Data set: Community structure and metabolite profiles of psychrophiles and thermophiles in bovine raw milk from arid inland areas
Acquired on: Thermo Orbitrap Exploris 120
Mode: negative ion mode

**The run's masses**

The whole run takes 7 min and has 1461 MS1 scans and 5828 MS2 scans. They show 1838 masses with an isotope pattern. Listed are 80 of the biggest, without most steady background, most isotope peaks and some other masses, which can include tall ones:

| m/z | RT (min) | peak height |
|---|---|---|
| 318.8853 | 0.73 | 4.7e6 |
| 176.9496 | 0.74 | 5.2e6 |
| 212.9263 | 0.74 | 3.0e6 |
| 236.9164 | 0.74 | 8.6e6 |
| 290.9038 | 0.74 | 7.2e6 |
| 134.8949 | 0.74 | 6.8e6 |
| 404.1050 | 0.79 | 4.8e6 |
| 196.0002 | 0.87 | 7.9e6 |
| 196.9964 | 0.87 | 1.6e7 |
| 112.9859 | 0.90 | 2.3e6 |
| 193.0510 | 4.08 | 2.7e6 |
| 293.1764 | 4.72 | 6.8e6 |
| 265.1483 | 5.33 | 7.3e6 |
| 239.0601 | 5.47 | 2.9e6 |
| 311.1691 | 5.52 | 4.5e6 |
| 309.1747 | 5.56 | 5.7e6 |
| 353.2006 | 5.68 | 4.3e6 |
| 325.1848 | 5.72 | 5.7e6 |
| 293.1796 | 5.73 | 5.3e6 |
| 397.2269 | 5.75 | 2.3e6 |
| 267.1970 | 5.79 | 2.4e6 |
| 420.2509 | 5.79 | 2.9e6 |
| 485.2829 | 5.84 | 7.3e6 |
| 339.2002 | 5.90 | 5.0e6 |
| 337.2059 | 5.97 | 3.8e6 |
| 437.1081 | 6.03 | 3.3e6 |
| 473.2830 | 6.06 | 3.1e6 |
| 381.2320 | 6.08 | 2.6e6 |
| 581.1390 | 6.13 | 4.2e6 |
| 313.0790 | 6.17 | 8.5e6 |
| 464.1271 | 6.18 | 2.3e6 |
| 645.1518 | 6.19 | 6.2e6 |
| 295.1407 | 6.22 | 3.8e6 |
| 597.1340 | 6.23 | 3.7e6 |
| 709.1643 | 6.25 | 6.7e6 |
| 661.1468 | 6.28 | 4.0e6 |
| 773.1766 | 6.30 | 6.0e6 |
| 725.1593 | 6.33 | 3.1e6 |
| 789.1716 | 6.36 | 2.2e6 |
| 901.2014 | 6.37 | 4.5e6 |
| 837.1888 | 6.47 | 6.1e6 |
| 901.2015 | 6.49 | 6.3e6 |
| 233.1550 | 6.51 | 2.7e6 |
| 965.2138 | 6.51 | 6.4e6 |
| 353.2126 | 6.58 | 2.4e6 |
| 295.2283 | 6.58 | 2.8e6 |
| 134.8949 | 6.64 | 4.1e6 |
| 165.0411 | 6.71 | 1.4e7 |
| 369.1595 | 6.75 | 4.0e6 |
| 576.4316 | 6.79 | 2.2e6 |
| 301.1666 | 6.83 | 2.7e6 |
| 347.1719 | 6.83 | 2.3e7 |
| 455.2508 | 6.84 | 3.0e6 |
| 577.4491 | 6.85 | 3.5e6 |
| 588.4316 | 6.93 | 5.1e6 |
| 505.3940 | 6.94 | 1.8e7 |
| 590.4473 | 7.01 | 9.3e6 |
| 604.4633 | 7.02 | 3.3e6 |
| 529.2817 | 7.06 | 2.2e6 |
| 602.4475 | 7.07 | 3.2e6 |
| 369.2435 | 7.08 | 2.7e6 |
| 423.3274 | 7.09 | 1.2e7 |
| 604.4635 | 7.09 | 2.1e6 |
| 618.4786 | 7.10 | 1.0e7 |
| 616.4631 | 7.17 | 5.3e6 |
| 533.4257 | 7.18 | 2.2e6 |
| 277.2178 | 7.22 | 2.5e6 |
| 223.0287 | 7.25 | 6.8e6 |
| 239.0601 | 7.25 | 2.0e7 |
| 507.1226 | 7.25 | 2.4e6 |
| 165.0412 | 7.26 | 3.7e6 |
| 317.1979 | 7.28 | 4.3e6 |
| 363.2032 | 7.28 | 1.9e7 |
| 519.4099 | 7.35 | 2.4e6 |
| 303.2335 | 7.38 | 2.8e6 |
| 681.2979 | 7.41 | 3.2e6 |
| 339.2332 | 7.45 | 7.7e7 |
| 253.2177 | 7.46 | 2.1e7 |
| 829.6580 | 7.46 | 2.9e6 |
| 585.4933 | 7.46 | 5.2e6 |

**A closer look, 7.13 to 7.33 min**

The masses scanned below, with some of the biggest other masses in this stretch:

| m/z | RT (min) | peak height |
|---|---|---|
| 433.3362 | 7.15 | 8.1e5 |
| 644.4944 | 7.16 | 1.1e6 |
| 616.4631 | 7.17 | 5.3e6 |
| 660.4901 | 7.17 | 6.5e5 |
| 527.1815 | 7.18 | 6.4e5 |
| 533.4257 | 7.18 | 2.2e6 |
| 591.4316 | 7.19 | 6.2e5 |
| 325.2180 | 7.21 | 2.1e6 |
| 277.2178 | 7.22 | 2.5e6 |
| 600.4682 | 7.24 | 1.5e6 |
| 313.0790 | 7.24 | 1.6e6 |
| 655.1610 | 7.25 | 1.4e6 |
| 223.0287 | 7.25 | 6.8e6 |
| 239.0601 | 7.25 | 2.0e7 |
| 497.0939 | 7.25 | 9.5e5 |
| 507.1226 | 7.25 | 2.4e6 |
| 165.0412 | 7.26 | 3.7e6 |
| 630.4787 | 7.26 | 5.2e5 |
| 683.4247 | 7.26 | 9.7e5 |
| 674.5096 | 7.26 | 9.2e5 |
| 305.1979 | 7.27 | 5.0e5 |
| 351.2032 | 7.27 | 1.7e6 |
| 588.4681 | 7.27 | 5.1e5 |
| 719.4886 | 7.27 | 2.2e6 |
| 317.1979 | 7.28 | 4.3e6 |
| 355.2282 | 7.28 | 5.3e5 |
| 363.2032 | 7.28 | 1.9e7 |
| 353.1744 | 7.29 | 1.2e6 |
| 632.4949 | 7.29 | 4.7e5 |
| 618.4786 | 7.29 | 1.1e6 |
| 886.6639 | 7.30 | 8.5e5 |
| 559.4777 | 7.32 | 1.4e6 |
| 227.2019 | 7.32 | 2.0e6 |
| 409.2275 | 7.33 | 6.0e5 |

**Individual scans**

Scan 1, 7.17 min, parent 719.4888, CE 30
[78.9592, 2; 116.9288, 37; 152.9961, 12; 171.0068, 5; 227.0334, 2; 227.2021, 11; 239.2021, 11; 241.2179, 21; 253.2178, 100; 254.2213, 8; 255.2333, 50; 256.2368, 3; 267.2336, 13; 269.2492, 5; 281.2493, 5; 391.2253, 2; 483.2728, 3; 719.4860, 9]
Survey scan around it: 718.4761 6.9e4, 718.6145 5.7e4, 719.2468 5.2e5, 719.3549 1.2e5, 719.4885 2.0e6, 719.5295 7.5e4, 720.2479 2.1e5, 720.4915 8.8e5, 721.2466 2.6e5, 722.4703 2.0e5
phosphatidylglycerol (or its isomer BMP); PG 16:0_16:1; C38H73O10P; [M-H]-. Chain lengths come from the fragments; sn-positions and double-bond positions are open.
Fragment ions: 152.9961 C3H6O5P- | 171.0068 C3H8O6P- | 227.2021 C14H27O2- | 239.2021 C15H27O2- | 241.2179 C15H29O2- | 253.2178 C16H29O2- | 255.2333 C16H31O2- | 267.2336 C17H31O2- | 269.2492 C17H33O2- | 281.2493 C18H33O2- | 719.4860 C38H72O10P- precursor

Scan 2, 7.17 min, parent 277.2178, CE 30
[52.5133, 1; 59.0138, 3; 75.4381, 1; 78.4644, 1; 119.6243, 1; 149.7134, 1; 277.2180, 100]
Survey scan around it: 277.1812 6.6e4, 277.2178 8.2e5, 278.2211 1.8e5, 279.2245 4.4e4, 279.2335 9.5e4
The ion is C18H29O2-. This scan alone may not settle the call.

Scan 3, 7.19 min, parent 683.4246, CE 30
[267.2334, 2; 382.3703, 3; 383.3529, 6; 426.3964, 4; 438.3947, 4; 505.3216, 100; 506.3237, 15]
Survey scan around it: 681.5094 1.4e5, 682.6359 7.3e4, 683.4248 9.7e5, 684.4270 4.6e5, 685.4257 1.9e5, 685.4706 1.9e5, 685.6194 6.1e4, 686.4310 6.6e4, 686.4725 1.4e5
Candidate ion formulas, none certain: C34H59N4O10- 0.33.

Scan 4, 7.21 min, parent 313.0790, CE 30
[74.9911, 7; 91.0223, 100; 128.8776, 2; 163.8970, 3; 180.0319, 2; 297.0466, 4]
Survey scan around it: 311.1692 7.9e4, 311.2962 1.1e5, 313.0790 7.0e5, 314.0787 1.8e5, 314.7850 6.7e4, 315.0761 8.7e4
Candidate ion formulas, none certain: C14H18ClN2O2S- 0.40.

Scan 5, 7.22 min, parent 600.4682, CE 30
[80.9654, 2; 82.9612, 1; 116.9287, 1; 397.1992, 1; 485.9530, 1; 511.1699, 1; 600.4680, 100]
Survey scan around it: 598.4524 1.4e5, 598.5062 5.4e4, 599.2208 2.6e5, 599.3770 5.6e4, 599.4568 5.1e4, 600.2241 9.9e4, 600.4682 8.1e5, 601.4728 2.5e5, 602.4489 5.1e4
Tentative composition C34H66NO5S-. This scan alone may not settle the call.

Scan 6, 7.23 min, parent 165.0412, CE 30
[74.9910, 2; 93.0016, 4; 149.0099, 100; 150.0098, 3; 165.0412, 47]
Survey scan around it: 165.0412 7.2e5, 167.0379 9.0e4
Candidate ion formulas, none certain: C6H13OS2- 0.41.

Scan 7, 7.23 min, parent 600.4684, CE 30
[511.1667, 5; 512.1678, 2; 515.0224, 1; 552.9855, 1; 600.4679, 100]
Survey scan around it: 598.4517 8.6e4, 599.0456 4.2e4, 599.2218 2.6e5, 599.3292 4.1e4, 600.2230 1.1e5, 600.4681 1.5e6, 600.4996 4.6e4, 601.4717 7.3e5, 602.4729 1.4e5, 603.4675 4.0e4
Tentative composition C34H66NO5S-. This ion alone may not settle the call.

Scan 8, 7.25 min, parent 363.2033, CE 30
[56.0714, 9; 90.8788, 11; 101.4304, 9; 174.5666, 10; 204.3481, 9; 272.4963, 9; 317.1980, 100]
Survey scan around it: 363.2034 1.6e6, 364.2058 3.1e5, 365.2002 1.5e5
The ion is C17H31O8-. Estimated probability 0.97.
Fragment ions: 317.1980 C16H29O6- (loss of CH2O2)

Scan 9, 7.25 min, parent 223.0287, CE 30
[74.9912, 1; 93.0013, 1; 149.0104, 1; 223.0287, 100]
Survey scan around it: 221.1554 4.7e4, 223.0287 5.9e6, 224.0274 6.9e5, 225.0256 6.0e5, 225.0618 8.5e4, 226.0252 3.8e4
Tentative composition C7H11O6S-. This scan alone may not settle the call. Estimated probability 0.84.
Fragment ions: 74.9912 C2H3OS- | 93.0013 C2H5O2S- | 149.0104 C4H5O6- (loss of C3H6S) | 223.0287 C7H11O6S- precursor

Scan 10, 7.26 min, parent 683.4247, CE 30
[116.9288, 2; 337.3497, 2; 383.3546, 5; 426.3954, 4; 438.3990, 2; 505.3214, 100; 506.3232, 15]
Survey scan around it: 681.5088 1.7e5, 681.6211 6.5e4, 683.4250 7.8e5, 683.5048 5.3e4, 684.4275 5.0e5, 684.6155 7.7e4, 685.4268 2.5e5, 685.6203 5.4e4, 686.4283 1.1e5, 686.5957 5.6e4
Candidate ion formulas, none certain: C34H59N4O10- 0.17.

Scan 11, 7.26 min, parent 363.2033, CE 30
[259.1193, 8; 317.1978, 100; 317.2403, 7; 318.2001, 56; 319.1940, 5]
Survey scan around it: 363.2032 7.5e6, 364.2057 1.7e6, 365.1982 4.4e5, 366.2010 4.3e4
The ion is C17H31O8-. This scan alone may not settle the call. Estimated probability 0.95.
Fragment ions: 259.1193 C12H19O6- | 317.1978 C16H29O6- (loss of CH2O2)

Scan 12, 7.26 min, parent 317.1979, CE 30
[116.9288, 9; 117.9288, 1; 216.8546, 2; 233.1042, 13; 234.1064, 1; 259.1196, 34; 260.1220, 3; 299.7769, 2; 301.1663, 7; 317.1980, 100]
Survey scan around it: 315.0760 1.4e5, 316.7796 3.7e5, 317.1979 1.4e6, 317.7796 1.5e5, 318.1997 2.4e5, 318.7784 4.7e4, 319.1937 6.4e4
Comes out with scan 8, and together they fit one molecule, C16H30O6, as [M+HCOO]- there and [M-H]- here. The ion is then C16H29O6-.
Fragment ions: 233.1042 C10H17O6- (loss of C6H12) | 259.1196 C12H19O6- (loss of C4H10) | 301.1663 C15H25O6- (loss of CH4) | 317.1980 C16H29O6- precursor

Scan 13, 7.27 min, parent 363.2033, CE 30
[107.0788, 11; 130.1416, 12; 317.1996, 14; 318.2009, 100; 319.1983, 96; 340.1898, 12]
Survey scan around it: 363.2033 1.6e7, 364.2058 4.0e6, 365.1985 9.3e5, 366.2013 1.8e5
The ion is C17H31O8-. This scan alone may not settle the call. Some main peaks are unassigned, so the spectrum may be mixed.

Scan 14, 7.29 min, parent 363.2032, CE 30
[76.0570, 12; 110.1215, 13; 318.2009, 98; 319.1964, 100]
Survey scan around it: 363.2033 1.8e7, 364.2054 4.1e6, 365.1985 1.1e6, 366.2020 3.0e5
The ion is C17H31O8-. This scan alone may not settle the call. Some main peaks are unassigned, so the spectrum may be mixed.

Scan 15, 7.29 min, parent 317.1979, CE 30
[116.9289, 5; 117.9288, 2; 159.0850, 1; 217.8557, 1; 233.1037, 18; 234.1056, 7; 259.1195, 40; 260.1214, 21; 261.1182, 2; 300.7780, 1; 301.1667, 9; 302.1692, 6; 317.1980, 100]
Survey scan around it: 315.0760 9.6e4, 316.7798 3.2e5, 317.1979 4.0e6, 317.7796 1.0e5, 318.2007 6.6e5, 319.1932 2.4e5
Appears at about the same time as scan 8, and the two masses fit one molecule, C16H30O6, as [M+HCOO]- there and [M-H]- here. That would make the ion C16H29O6-.
Fragment ions: 233.1037 C10H17O6- (loss of C6H12) | 259.1195 C12H19O6- (loss of C4H10) | 301.1667 C15H25O6- (loss of CH4) | 317.1980 C16H29O6- precursor

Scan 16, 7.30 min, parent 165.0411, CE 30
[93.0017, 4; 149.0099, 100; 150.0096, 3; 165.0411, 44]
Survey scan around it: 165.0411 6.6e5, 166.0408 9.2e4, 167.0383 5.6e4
Candidate ion formulas, none certain: C6H13OS2- 0.36.

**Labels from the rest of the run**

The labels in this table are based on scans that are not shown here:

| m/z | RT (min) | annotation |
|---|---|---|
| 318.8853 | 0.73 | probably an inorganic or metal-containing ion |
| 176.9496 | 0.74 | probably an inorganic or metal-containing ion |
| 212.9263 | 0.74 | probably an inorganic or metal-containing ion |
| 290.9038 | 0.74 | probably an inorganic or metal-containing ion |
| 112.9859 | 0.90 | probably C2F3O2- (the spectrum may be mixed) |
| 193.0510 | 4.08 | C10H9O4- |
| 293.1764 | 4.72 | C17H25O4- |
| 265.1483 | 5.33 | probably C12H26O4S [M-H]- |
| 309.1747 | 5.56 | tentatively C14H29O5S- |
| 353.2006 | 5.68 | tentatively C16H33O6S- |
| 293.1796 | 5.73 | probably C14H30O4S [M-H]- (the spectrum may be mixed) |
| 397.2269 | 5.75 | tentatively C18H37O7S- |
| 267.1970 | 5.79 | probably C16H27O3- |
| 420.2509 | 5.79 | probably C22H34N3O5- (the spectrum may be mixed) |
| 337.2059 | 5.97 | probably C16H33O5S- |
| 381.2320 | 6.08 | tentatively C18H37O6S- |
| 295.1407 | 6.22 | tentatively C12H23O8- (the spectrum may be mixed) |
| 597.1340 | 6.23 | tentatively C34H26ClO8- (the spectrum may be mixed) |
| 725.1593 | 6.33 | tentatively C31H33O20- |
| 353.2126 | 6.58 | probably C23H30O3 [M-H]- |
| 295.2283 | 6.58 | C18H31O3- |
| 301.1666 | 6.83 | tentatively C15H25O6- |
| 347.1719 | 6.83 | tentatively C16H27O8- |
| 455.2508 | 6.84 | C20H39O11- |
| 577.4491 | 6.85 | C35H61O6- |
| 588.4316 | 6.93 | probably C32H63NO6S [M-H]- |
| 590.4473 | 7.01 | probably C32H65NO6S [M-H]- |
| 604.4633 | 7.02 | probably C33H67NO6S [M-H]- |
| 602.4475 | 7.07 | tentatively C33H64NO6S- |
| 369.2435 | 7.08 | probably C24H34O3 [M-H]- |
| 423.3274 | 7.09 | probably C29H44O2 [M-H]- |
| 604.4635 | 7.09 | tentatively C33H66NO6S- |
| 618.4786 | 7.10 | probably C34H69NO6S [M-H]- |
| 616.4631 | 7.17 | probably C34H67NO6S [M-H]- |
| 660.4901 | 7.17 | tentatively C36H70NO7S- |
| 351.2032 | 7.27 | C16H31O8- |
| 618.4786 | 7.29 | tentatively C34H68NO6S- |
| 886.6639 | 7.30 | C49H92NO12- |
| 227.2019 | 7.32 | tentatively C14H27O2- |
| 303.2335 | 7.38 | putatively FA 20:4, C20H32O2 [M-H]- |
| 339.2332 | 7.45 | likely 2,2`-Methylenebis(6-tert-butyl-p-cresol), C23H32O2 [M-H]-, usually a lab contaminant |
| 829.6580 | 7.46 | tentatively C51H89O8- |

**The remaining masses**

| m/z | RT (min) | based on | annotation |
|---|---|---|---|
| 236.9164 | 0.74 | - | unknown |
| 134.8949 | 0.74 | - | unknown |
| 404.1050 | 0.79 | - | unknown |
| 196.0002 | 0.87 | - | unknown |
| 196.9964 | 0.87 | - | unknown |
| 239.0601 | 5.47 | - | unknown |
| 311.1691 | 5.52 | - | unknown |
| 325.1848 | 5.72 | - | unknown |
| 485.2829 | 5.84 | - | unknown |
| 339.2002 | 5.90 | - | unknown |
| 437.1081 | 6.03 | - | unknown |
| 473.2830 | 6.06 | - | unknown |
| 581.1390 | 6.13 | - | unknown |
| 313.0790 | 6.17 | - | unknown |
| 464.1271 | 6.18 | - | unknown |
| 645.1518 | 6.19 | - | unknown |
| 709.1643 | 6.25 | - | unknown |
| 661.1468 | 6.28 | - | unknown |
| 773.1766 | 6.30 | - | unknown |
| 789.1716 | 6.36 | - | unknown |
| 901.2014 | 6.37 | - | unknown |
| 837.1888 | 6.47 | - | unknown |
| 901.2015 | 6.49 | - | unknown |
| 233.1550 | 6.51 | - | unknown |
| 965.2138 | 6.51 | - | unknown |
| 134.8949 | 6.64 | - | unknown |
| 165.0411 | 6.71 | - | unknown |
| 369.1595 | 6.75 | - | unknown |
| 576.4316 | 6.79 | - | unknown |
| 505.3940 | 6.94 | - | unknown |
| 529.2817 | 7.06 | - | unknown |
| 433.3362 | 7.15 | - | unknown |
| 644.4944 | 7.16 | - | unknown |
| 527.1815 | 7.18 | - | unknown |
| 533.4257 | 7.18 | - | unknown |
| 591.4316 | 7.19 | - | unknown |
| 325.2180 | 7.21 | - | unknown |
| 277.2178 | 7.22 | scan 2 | probably C18H29O2- |
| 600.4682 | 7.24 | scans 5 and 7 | tentatively C34H66NO5S- |
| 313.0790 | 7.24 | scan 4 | unknown |
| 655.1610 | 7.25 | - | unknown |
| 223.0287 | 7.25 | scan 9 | tentatively C7H11O6S- |
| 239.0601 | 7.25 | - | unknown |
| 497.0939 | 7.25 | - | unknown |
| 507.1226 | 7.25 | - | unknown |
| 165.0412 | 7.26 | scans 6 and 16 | unknown |
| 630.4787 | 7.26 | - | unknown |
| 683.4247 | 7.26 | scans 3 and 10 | unknown |
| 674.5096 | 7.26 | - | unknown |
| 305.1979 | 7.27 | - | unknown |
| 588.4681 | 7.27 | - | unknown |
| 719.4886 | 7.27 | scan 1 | PG 16:0_16:1 or its isomer BMP, C38H73O10P [M-H]- |
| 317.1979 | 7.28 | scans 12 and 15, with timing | probably [M-H]- of the molecule that gives 363.2032 (C16H30O6) |
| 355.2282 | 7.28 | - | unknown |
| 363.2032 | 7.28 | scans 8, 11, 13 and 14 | C17H31O8-, which with 317.1979 and 353.1744 fits [M+HCOO]- of C16H30O6 |
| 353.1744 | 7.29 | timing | probably [M+Cl]- of the molecule that gives 363.2032 (C16H30O6) |
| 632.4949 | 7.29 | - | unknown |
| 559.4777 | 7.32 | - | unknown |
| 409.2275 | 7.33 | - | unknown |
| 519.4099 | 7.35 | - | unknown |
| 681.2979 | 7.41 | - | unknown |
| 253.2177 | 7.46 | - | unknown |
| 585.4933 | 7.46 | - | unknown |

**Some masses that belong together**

- At 7.28 min, 3 masses probably come from one molecule, C16H30O6: 363.2032 [M+HCOO]-, 317.1979 [M-H]- and 353.1744 [M+Cl]-.